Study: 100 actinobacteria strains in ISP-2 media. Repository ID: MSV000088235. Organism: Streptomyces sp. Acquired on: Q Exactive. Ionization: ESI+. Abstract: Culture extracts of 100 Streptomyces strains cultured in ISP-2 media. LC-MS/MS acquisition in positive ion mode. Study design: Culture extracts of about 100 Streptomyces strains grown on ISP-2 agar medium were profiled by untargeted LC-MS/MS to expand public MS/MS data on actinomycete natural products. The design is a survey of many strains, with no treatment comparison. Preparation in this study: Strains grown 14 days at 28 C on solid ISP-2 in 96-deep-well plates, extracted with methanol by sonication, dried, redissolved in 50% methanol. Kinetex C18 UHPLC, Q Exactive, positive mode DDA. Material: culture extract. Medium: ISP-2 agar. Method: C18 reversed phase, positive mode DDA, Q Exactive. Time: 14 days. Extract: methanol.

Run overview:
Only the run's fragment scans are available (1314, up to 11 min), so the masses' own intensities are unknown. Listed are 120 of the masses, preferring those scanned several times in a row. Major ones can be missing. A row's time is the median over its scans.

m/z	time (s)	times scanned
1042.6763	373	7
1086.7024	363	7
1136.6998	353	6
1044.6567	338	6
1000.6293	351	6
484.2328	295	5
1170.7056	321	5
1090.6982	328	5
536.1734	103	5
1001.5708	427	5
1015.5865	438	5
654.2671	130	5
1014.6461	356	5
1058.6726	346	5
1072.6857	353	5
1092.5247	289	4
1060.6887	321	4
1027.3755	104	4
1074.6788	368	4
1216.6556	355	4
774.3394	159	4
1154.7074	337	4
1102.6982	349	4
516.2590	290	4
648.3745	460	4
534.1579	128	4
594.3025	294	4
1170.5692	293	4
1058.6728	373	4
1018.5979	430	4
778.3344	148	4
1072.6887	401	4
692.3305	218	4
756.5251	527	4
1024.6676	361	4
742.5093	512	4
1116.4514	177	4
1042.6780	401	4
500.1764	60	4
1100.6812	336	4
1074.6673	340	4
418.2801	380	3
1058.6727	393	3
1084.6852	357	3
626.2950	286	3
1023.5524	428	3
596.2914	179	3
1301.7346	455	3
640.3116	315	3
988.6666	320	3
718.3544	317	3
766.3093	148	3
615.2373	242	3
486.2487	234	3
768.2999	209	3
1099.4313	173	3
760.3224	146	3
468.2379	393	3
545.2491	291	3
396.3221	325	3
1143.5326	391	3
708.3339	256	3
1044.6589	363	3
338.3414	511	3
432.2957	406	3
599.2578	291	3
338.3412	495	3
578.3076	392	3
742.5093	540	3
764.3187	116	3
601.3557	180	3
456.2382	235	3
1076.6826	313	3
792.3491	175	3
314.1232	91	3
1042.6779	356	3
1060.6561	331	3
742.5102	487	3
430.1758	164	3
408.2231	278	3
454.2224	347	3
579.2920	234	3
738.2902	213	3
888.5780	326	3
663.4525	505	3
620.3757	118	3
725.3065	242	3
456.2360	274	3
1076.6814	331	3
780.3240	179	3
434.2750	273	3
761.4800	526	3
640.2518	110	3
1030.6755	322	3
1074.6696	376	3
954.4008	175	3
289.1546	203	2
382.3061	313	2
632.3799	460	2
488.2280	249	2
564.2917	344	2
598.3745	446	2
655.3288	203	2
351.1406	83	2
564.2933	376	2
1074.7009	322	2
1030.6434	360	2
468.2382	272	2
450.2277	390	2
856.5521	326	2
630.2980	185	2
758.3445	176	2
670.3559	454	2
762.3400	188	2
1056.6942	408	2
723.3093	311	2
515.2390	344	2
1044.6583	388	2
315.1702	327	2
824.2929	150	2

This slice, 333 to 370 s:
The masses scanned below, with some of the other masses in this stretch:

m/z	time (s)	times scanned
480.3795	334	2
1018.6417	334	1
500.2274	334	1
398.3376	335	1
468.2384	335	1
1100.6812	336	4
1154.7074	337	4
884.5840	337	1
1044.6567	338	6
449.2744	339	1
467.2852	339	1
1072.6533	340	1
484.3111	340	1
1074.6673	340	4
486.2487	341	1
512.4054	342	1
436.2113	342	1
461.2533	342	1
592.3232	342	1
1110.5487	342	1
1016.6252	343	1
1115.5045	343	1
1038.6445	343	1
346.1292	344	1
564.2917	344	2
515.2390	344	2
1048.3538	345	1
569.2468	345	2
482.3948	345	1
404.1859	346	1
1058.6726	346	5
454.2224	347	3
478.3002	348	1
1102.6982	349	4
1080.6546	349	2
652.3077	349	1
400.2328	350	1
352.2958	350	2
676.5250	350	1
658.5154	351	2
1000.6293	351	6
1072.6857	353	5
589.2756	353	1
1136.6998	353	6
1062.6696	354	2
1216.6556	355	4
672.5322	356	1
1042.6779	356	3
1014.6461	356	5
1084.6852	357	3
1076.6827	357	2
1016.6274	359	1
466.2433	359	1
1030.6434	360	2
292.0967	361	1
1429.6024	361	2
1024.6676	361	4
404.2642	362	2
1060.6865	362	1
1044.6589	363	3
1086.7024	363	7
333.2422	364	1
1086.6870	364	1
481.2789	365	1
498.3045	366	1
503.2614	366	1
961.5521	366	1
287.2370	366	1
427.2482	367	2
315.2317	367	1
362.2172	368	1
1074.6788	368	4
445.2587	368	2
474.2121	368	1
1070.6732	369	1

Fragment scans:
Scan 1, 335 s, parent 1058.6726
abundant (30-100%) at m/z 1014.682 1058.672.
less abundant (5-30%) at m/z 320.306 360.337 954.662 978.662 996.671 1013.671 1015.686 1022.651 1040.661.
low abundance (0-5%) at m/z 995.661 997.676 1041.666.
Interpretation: [M+H]+ of C54H95N3O17; probably Niphithricin A, Copiamycin, CNC(=N)NCCCC=CCCCC(C)CC(C)C1OC(=O)C=CC(C)C(O)CC(O)C(C)C(O)CCC(C)C(O)CC2(O)OC(CC(OC(=O)CC(=O)O)CC(O)CC(O)C(C)C(O)C=CC1C)CC(O)C2O or a near isomer. Class: Macrolides and analogues.
Fragment ions: m/z 320.306 C20H38N3+; m/z 360.337 C23H42N3+; m/z 954.662 C51H92N3O13+; m/z 978.662 C53H92N3O13+; m/z 996.671 C53H94N3O14+; m/z 1013.671 C53H95N3O15+•; m/z 1014.682 C53H96N3O15+; m/z 1022.651 C54H92N3O15+; m/z 1040.661 C54H94N3O16+; m/z 1058.672 C54H96N3O17+ precursor
Possible structures for C54H95N3O17 [M+H]+ (probability): Niphithricin A, Copiamycin, CNC(=N)NCCCC=CCCCC(C)CC(C)C1OC(=O)C=CC(C)C(O)CC(O)C(C)C(O)CCC(C)C(O)CC2(O)OC(CC(OC(=O)CC(=O)O)CC(O)CC(O)C(C)C(O)C=CC1C)CC(O)C2O, p=0.36; none of these, p=0.64

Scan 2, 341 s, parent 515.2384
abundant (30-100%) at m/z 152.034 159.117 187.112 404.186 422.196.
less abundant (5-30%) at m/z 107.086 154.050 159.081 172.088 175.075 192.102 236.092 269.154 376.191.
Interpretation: Ion C27H35N2O8+, likely [M+H]+ of C27H34N2O8; structure open.
Fragment ions: m/z 107.086 C8H11+; m/z 152.034 C7H6NO3+; m/z 154.050 C7H8NO3+; m/z 159.081 C11H11O+; m/z 159.117 C12H15+; m/z 172.088 C12H12O+•; m/z 175.075 C11H11O2+; m/z 187.112 C13H15O+; m/z 192.102 C11H14NO2+; m/z 236.092 C12H14NO4+; m/z 269.154 C18H21O2+; m/z 376.191 C24H26NO3+; m/z 404.186 C25H26NO4+; m/z 422.196 C25H28NO5+

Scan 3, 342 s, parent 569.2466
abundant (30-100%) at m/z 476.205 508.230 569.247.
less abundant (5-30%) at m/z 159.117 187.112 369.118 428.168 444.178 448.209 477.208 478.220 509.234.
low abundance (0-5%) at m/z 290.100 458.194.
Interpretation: Tentatively 17-O-Demethylgeldanamycin, COC1C=CC=C(C)C(=O)NC2=CC(=O)C(O)=C(CC(C)CC(OC)C(O)C(C)C=C(C)C1OC(N)=O)C2=O or a related isomer (C28H38N2O9, [M+Na]+).
Fragment ions: m/z 159.117 C12H15+; m/z 187.112 C13H15O+; m/z 290.100 C13H17NNaO5+; m/z 369.118 C17H21O9+; m/z 428.168 C21H27NNaO7+; m/z 508.230 C27H35NNaO7+; m/z 569.247 C28H38N2NaO9+ precursor
Possible structures for C28H38N2O9 [M+Na]+ (probability): 17-O-Demethylgeldanamycin, COC1C=CC=C(C)C(=O)NC2=CC(=O)C(O)=C(CC(C)CC(OC)C(O)C(C)C=C(C)C1OC(N)=O)C2=O, p=0.24; COC1CCC=C(C)C(=O)NC2=CC(=O)C(=O)C(=C2O)C2OC(C(C)C=C(C)C1OC(N)=O)C(OC)CC2C, p=0.05; none of these, p=0.71

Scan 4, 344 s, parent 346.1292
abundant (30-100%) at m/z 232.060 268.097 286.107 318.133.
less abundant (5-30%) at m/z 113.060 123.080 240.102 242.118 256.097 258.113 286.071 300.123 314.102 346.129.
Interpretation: Ion C18H20NO6+, likely [M+H]+ of C18H19NO6; structure open.
Fragment ions: m/z 113.060 C6H9O2+; m/z 123.080 C8H11O+; m/z 232.060 C12H10NO4+; m/z 240.102 C15H14NO2+; m/z 242.118 C15H16NO2+; m/z 256.097 C15H14NO3+; m/z 258.113 C15H16NO3+; m/z 268.097 C16H14NO3+; m/z 286.071 C15H12NO5+; m/z 286.107 C16H16NO4+; m/z 300.123 C17H18NO4+; m/z 314.102 C17H16NO5+; m/z 318.133 C17H20NO5+; m/z 346.129 C18H20NO6+ precursor

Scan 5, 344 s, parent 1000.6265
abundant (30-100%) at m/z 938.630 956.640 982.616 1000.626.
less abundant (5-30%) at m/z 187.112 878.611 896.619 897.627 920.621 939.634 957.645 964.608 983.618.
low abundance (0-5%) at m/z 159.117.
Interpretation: Precursor loses H2O to 982.616, 2 H2O to 964.608, CO2 to 956.640. No formula scored well. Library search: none.

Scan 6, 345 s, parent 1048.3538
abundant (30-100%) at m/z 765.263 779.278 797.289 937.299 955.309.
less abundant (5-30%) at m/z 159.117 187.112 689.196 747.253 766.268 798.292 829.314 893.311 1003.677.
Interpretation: Low-mass fragments fit 159.117 C12H15+. No formula scored well. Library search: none.

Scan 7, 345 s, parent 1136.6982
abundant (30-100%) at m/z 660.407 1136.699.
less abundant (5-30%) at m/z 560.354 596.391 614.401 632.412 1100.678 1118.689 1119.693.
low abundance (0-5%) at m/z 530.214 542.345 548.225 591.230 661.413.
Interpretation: Ion formula probably C63H98N3O15+.

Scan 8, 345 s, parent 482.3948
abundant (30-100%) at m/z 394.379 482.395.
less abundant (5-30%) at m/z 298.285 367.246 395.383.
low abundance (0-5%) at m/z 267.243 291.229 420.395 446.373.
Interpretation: Ranked ion formulas (unconfirmed): C27H52N3O4+, score 0.28. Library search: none.

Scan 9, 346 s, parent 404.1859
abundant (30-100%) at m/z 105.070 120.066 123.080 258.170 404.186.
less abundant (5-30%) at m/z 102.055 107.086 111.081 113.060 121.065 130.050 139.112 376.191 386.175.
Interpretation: Ion formula C25H26NO4+; adduct and structure open. This ion alone may not settle the call.
Fragment ions: m/z 102.055 C4H8NO2+; m/z 105.070 C8H9+; m/z 107.086 C8H11+; m/z 111.081 C7H11O+; m/z 113.060 C6H9O2+; m/z 120.066 C4H10NO3+; m/z 121.065 C8H9O+; m/z 123.080 C8H11O+; m/z 130.050 C5H8NO3+; m/z 139.112 C9H15O+; m/z 376.191 C24H26NO3+; m/z 386.175 C25H24NO3+; m/z 404.186 C25H26NO4+ precursor

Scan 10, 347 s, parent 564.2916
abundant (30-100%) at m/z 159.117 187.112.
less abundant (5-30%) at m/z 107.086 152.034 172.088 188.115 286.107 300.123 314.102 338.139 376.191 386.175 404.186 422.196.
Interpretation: Elutes with scan 3, and the two masses fit one molecule, C28H38N2O9, as [M+Na]+ there and [M+NH4]+ here. The ion is then C28H42N3O9+.
Fragment ions: m/z 107.086 C8H11+; m/z 152.034 C7H6NO3+; m/z 159.117 C12H15+; m/z 172.088 C12H12O+•; m/z 187.112 C13H15O+; m/z 286.107 C16H16NO4+; m/z 300.123 C17H18NO4+; m/z 314.102 C17H16NO5+; m/z 386.175 C25H24NO3+; m/z 404.186 C25H26NO4+; m/z 422.196 C25H28NO5+
Possible structures for C28H38N2O9 [M+NH4]+ (probability): 17-O-Demethylgeldanamycin, COC1C=CC=C(C)C(=O)NC2=CC(=O)C(=O)C(=C2O)CC(C)CC(OC)C(O)C(C)C=C(C)C1OC(N)=O, p=0.10; none of these, p=0.90

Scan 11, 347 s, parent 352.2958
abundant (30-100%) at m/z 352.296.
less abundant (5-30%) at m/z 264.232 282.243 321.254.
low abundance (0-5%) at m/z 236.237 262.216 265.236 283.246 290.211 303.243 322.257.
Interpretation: Ion formula probably C20H38N3O2+.
Fragment ions: m/z 236.237 C16H30N+; m/z 262.216 C17H28NO+; m/z 264.232 C17H30NO+; m/z 282.243 C17H32NO2+; m/z 303.243 C19H31N2O+; m/z 321.254 C19H33N2O2+; m/z 352.296 C20H38N3O2+ precursor

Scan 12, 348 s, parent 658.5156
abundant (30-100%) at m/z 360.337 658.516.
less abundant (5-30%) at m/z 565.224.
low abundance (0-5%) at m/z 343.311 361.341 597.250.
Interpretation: Ion formula probably C39H68N3O5+.
Fragment ions: m/z 343.311 C23H39N2+; m/z 360.337 C23H42N3+; m/z 658.516 C39H68N3O5+ precursor

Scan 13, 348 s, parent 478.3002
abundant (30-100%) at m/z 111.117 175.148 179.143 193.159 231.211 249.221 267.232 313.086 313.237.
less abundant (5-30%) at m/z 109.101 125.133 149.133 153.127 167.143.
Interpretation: Ranked ion formulas (unconfirmed): C23H44NO9+, score 0.59. Under C23H44NO9+: fragments: 313.237 C18H33O4+, 267.232 C17H31O2+, 249.221 C17H29O+, 231.211 C17H27+, 193.159 C13H21O+, 179.143 C12H19O+, 175.148 C13H19+, 167.143 C11H19O+, 153.127 C10H17O+, 149.133 C11H17+, 125.133 C9H17+, 111.117 C8H15+, 109.101 C8H13+. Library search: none.

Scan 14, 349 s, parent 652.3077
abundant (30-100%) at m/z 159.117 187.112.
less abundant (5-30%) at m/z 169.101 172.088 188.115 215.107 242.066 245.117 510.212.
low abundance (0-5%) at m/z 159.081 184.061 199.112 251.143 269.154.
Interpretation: Low-mass fragments fit 169.101 C13H13+, 159.117 C12H15+. No formula scored well. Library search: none.

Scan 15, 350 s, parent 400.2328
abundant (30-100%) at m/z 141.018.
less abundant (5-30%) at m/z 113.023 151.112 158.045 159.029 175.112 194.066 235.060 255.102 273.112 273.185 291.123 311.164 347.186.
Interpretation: Ion C20H34NO7+, likely [M+NH4]+ of C20H30O7; structure open. Class: Organooxygen compounds.
Fragment ions: m/z 113.023 C5H5O3+; m/z 141.018 C6H5O4+; m/z 151.112 C10H15O+; m/z 158.045 C6H8NO4+; m/z 159.029 C6H7O5+; m/z 175.112 C12H15O+; m/z 194.066 C6H12NO6+; m/z 273.185 C18H25O2+; m/z 311.164 C20H23O3+; m/z 347.186 C20H27O5+

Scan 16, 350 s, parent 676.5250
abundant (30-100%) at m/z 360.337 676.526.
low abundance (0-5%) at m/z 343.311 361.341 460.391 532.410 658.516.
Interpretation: Precursor loses H2O to 658.516. Ranked ion formulas (unconfirmed): C39H70N3O6+, score 0.76. The first would be C39H69N3O6 as [M+H]+. Under C39H70N3O6+: fragment formulas: 658.516 C39H68N3O5+, 532.410 C31H54N3O4+, 360.337 C23H42N3+, 343.311 C23H39N2+. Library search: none.

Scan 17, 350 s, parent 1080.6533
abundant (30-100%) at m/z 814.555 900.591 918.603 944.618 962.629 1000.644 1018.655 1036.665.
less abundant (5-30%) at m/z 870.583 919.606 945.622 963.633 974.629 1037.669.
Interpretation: This mass peaks at the same time as that of scan 1, and the two masses fit one molecule, C54H95N3O17, as [M+H]+ there and [M+Na]+ here. [M+Na]+ of C54H95N3O17; probably Niphithricin A, Copiamycin, CNC(=N)NCCCC=CCCCC(C)CC(C)C1OC(=O)C=CC(C)C(O)CC(O)C(C)C(O)CCC(C)C(O)CC2(O)OC(CC(OC(=O)CC(=O)O)CC(O)CC(O)C(C)C(O)C=CC1C)CC(O)C2O or a near isomer.
Fragment ions: m/z 900.591 C48H83N3NaO11+; m/z 918.603 C48H85N3NaO12+; m/z 1000.644 C53H91N3NaO13+; m/z 1018.655 C53H93N3NaO14+; m/z 1036.665 C53H95N3NaO15+
Possible structures for C54H95N3O17 [M+Na]+ (probability): Niphithricin A, Copiamycin, CNC(=N)NCCCC=CCCCC(C)CC(C)C1OC(=O)C=CC(C)C(O)CC(O)C(C)C(O)CCC(C)C(O)CC2(O)OC(CC(OC(=O)CC(=O)O)CC(O)CC(O)C(C)C(O)C=CC1C)CC(O)C2O, p=0.11; none of these, p=0.89

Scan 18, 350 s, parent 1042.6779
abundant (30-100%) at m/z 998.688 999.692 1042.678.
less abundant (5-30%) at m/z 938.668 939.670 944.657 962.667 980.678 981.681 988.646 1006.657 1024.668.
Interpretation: Ion C54H96N3O16+, likely [M+H]+ of C54H95N3O16; structure open. Class: Macrolides and analogues.
Fragment ions: m/z 938.668 C51H92N3O12+; m/z 944.657 C53H90N3O11+; m/z 962.667 C53H92N3O12+; m/z 980.678 C53H94N3O13+; m/z 988.646 C54H90N3O13+; m/z 998.688 C53H96N3O14+; m/z 1006.657 C54H92N3O14+; m/z 1024.668 C54H94N3O15+; m/z 1042.678 C54H96N3O16+ precursor

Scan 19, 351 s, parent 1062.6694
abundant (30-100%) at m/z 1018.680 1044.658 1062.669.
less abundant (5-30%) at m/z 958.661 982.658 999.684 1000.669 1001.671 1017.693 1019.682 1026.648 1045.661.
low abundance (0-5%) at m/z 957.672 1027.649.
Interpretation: Ion formula probably C53H96N3O18+. This ion alone may not settle the call.
Fragment ions: m/z 958.661 C50H92N3O14+; m/z 982.658 C52H92N3O14+; m/z 1000.669 C52H94N3O15+; m/z 1018.680 C52H96N3O16+; m/z 1026.648 C53H92N3O16+; m/z 1044.658 C53H94N3O17+; m/z 1062.669 C53H96N3O18+ precursor

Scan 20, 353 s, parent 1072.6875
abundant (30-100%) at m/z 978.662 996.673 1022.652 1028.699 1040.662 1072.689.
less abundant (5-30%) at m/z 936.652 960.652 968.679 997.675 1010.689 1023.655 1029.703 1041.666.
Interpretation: Ion C55H98N3O17+, likely [M+H]+ of C55H97N3O17; structure open. Class: Macrolides and analogues.
Fragment ions: m/z 936.652 C51H90N3O12+; m/z 960.652 C53H90N3O12+; m/z 968.679 C52H94N3O13+; m/z 978.662 C53H92N3O13+; m/z 996.673 C53H94N3O14+; m/z 1010.689 C54H96N3O14+; m/z 1022.652 C54H92N3O15+; m/z 1028.699 C54H98N3O15+; m/z 1040.662 C54H94N3O16+; m/z 1072.689 C55H98N3O17+ precursor

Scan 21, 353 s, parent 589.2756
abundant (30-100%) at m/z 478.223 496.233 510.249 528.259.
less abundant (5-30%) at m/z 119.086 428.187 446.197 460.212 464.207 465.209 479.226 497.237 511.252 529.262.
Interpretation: Ion formula probably C30H41N2O10+.
Fragment ions: m/z 119.086 C9H11+; m/z 428.187 C27H26NO4+; m/z 446.197 C27H28NO5+; m/z 460.212 C28H30NO5+; m/z 464.207 C27H30NO6+; m/z 478.223 C28H32NO6+; m/z 496.233 C28H34NO7+; m/z 510.249 C29H36NO7+; m/z 528.259 C29H38NO8+

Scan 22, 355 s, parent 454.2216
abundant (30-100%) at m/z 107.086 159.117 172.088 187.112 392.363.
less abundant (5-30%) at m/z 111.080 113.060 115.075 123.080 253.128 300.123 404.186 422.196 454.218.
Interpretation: Ion formula probably C26H32NO6+.
Fragment ions: m/z 107.086 C8H11+; m/z 111.080 C7H11O+; m/z 113.060 C6H9O2+; m/z 115.075 C6H11O2+; m/z 123.080 C8H11O+; m/z 159.117 C12H15+; m/z 172.088 C12H12O+•; m/z 187.112 C13H15O+; m/z 300.123 C17H18NO4+; m/z 404.186 C25H26NO4+; m/z 422.196 C25H28NO5+; m/z 454.218 C26H32NO6+ precursor

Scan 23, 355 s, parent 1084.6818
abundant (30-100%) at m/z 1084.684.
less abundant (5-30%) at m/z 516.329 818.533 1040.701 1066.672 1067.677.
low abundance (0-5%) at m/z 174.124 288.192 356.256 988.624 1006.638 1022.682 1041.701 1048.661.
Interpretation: Ion formula probably C56H98N3O17+. This ion alone may not settle the call.

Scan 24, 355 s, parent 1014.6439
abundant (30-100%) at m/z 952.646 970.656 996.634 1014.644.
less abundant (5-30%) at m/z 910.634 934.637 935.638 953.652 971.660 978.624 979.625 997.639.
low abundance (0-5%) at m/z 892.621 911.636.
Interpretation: Precursor loses H2O to 996.634, 2 H2O to 978.624, CO2 to 970.656. No formula scored well. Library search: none.

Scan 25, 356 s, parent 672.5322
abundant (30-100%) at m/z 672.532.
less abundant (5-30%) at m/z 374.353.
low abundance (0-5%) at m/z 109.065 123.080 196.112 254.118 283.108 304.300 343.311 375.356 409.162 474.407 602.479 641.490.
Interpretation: Low-mass fragments fit 109.065 C7H9O+. Ranked ion formulas (unconfirmed): C40H70N3O5+, score 0.10. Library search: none.

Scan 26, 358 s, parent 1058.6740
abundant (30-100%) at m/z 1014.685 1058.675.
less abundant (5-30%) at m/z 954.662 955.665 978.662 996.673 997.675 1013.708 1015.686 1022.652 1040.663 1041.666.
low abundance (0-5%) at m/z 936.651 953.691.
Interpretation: [M+H]+ of C54H95N3O17; probably Niphithricin A, Copiamycin, CNC(=N)NCCCC=CCCCC(C)CC(C)C1OC(=O)C=CC(C)C(O)CC(O)C(C)C(O)CCC(C)C(O)CC2(O)OC(CC(OC(=O)CC(=O)O)CC(O)CC(O)C(C)C(O)C=CC1C)CC(O)C2O or a near isomer. Class: Macrolides and analogues.
Fragment ions: m/z 936.651 C51H90N3O12+; m/z 954.662 C51H92N3O13+; m/z 978.662 C53H92N3O13+; m/z 996.673 C53H94N3O14+; m/z 1014.685 C53H96N3O15+; m/z 1022.652 C54H92N3O15+; m/z 1040.663 C54H94N3O16+; m/z 1058.675 C54H96N3O17+ precursor
Possible structures for C54H95N3O17 [M+H]+ (probability): Niphithricin A, Copiamycin, CNC(=N)NCCCC=CCCCC(C)CC(C)C1OC(=O)C=CC(C)C(O)CC(O)C(C)C(O)CCC(C)C(O)CC2(O)OC(CC(OC(=O)CC(=O)O)CC(O)CC(O)C(C)C(O)C=CC1C)CC(O)C2O, p=0.36; none of these, p=0.64

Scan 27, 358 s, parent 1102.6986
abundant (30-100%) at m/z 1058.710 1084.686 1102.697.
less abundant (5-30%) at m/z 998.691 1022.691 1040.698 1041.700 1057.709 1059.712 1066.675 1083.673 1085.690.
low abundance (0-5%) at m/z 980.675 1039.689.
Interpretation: Ion C56H100N3O18+, likely [M+H]+ of C56H99N3O18; structure open.
Fragment ions: m/z 980.675 C53H94N3O13+; m/z 998.691 C53H96N3O14+; m/z 1022.691 C55H96N3O14+; m/z 1040.698 C55H98N3O15+; m/z 1058.710 C55H100N3O16+; m/z 1066.675 C56H96N3O16+; m/z 1084.686 C56H98N3O17+; m/z 1102.697 C56H100N3O18+ precursor

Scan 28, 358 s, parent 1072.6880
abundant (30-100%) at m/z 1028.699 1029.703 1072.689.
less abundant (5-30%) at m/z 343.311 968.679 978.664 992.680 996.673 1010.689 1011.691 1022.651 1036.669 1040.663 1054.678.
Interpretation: Ion C55H98N3O17+, likely [M+H]+ of C55H97N3O17; structure open.
Fragment ions: m/z 343.311 C23H39N2+; m/z 968.679 C52H94N3O13+; m/z 978.664 C53H92N3O13+; m/z 992.680 C54H94N3O13+; m/z 996.673 C53H94N3O14+; m/z 1010.689 C54H96N3O14+; m/z 1022.651 C54H92N3O15+; m/z 1028.699 C54H98N3O15+; m/z 1036.669 C55H94N3O15+; m/z 1040.663 C54H94N3O16+; m/z 1054.678 C55H96N3O16+; m/z 1072.689 C55H98N3O17+ precursor

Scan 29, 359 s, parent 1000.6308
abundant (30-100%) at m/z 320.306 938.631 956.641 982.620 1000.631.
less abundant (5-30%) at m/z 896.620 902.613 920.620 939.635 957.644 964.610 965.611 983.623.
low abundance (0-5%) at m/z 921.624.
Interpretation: Precursor loses H2O to 982.620, 2 H2O to 964.610, CO2 to 956.641. No formula scored well. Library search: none.

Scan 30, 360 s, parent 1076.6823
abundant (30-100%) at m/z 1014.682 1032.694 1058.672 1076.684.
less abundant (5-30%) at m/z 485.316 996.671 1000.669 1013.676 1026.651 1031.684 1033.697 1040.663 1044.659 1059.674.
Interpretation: Ion formula probably C54H98N3O18+.
Fragment ions: m/z 485.316 C32H41N2O2+; m/z 996.671 C53H94N3O14+; m/z 1000.669 C52H94N3O15+; m/z 1014.682 C53H96N3O15+; m/z 1026.651 C53H92N3O16+; m/z 1031.684 C53H97N3O16+•; m/z 1032.694 C53H98N3O16+; m/z 1040.663 C54H94N3O16+; m/z 1044.659 C53H94N3O17+; m/z 1058.672 C54H96N3O17+; m/z 1076.684 C54H98N3O18+ precursor

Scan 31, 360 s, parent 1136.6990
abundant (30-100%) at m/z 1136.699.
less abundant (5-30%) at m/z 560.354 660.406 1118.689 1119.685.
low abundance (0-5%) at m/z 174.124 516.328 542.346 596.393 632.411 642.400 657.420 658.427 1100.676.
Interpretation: Precursor loses H2O to 1118.689, 2 H2O to 1100.676. No formula scored well. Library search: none.

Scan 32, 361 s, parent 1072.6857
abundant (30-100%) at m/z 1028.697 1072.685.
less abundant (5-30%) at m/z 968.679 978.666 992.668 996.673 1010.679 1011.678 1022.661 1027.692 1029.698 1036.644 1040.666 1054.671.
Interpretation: Ion C55H98N3O17+, likely [M+H]+ of C55H97N3O17; structure open. A better scan would help confirm this.
Fragment ions: m/z 968.679 C52H94N3O13+; m/z 978.666 C53H92N3O13+; m/z 996.673 C53H94N3O14+; m/z 1011.678 C54H95N2O15+; m/z 1028.697 C54H98N3O15+; m/z 1040.666 C54H94N3O16+; m/z 1072.685 C55H98N3O17+ precursor

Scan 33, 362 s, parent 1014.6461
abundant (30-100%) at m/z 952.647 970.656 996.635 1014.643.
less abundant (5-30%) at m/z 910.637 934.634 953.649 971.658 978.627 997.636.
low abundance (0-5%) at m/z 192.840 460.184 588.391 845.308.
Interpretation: Precursor loses H2O to 996.635, 2 H2O to 978.627, CO2 to 970.656. No formula scored well. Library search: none.

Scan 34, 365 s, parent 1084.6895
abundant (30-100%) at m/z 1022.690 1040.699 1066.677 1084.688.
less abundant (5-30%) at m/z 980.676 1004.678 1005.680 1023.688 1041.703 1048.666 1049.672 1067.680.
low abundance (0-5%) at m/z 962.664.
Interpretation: Ion formula probably C56H98N3O17+. This ion alone may not settle the call.
Fragment ions: m/z 962.664 C53H92N3O12+; m/z 980.676 C53H94N3O13+; m/z 1004.678 C55H94N3O13+; m/z 1022.690 C55H96N3O14+; m/z 1040.699 C55H98N3O15+; m/z 1048.666 C56H94N3O15+; m/z 1066.677 C56H96N3O16+; m/z 1084.688 C56H98N3O17+ precursor

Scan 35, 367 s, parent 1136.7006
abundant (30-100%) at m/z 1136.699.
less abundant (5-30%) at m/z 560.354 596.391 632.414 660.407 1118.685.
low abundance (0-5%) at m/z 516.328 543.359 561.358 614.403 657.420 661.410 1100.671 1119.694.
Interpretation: Ion formula probably C63H98N3O15+.
Fragment ions: m/z 660.407 C32H58N3O11+; m/z 1118.685 C63H96N3O14+; m/z 1119.694 C63H97N3O14+•; m/z 1136.699 C63H98N3O15+ precursor

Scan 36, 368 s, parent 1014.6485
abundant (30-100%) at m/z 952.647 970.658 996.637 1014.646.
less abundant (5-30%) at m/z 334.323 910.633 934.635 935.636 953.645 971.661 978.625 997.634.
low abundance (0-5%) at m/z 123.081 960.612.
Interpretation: Precursor loses H2O to 996.637, 2 H2O to 978.625, CO2 to 970.658. Low-mass fragments fit 123.081 C8H11O+. No formula scored well. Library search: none.

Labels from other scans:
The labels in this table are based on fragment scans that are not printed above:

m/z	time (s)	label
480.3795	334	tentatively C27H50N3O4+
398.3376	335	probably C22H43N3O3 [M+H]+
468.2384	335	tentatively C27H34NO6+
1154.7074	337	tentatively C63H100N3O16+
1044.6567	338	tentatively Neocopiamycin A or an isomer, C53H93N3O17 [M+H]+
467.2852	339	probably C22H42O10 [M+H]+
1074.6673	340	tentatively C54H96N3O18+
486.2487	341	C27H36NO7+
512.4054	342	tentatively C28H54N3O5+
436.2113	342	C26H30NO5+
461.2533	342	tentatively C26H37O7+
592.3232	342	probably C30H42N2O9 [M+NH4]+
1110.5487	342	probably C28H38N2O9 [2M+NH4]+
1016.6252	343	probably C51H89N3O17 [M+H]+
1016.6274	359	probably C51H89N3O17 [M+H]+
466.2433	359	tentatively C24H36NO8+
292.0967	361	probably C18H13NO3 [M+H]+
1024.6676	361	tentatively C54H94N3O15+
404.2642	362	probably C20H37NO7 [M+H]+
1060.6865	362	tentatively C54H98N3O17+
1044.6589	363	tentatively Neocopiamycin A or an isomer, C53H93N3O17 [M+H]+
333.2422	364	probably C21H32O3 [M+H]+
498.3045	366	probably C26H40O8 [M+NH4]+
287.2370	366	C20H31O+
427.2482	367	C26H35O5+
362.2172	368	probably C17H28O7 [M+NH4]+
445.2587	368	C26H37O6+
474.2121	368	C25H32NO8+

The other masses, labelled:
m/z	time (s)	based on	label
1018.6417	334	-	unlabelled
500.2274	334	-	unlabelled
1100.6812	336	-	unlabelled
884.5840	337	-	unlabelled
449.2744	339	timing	probably [M+H-H2O]+ of the molecule that gives 467.2852 (C22H42O10)
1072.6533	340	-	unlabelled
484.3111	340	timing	probably [M+NH4]+ of the molecule that gives 467.2852 (C22H42O10)
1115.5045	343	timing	probably [2M+Na]+ of the molecule that gives 569.2468 (tentatively 17-O-Demethylgeldanamycin or an isomer)
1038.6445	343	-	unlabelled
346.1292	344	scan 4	probably C18H19NO6 [M+H]+
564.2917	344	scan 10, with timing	probably [M+NH4]+ of the molecule that gives 569.2468 (tentatively 17-O-Demethylgeldanamycin or an isomer)
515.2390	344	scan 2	probably C27H34N2O8 [M+H]+
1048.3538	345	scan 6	unlabelled
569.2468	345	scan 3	tentatively 17-O-Demethylgeldanamycin or an isomer, C28H38N2O9 [M+Na]+
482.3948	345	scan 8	unlabelled
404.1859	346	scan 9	probably C25H26NO4+
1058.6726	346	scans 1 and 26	likely Niphithricin A, Copiamycin or an isomer, C54H95N3O17 [M+H]+
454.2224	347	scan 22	tentatively C26H32NO6+
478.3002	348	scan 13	unlabelled
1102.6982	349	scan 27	probably C56H99N3O18 [M+H]+
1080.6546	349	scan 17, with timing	probably [M+Na]+ of the molecule that gives 1058.6726 (likely Niphithricin A, Copiamycin or an isomer)
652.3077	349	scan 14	unlabelled
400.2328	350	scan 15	probably C20H30O7 [M+NH4]+
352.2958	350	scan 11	tentatively C20H38N3O2+
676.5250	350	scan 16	unlabelled
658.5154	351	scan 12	tentatively C39H68N3O5+
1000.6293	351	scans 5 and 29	unlabelled
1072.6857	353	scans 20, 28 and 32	probably C55H97N3O17 [M+H]+
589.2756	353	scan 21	tentatively C30H41N2O10+
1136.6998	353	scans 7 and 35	tentatively C63H98N3O15+
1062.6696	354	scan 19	tentatively C53H96N3O18+
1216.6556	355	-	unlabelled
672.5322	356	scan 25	unlabelled
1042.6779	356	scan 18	probably C54H95N3O16 [M+H]+
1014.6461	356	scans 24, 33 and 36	unlabelled
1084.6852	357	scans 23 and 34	tentatively C56H98N3O17+
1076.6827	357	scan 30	tentatively C54H98N3O18+
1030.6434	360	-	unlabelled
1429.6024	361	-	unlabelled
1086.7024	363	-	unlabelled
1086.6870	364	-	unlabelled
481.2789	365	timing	probably [M+H]+ of the molecule that gives 498.3045 (C26H40O8)
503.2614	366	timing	probably [M+Na]+ of the molecule that gives 498.3045 (C26H40O8)
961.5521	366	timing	probably [2M+H]+ of the molecule that gives 498.3045 (C26H40O8)
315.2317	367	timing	probably [M+H-H2O]+ of the molecule that gives 333.2422 (C21H32O3)
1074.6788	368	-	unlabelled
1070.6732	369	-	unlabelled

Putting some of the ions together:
- At 339 s, 3 masses probably come from one molecule, C22H42O10: 467.2852 [M+H]+, 484.3111 [M+NH4]+ and 449.2744 [M+H-H2O]+.
- At 345 s, 3 masses probably come from one molecule, tentatively 17-O-Demethylgeldanamycin or an isomer (C28H38N2O9): 569.2468 [M+Na]+, 564.2917 [M+NH4]+ and 1115.5045 [2M+Na]+.
- At 346 s, 2 masses probably come from one molecule, likely Niphithricin A, Copiamycin or an isomer (C54H95N3O17): 1058.6726 [M+H]+ and 1080.6546 [M+Na]+.
- At 364 s, 2 masses probably come from one molecule, C21H32O3: 333.2422 [M+H]+ and 315.2317 [M+H-H2O]+.
- At 366 s, 4 masses probably come from one molecule, C26H40O8: 498.3045 [M+NH4]+, 481.2789 [M+H]+, 503.2614 [M+Na]+ and 961.5521 [2M+H]+.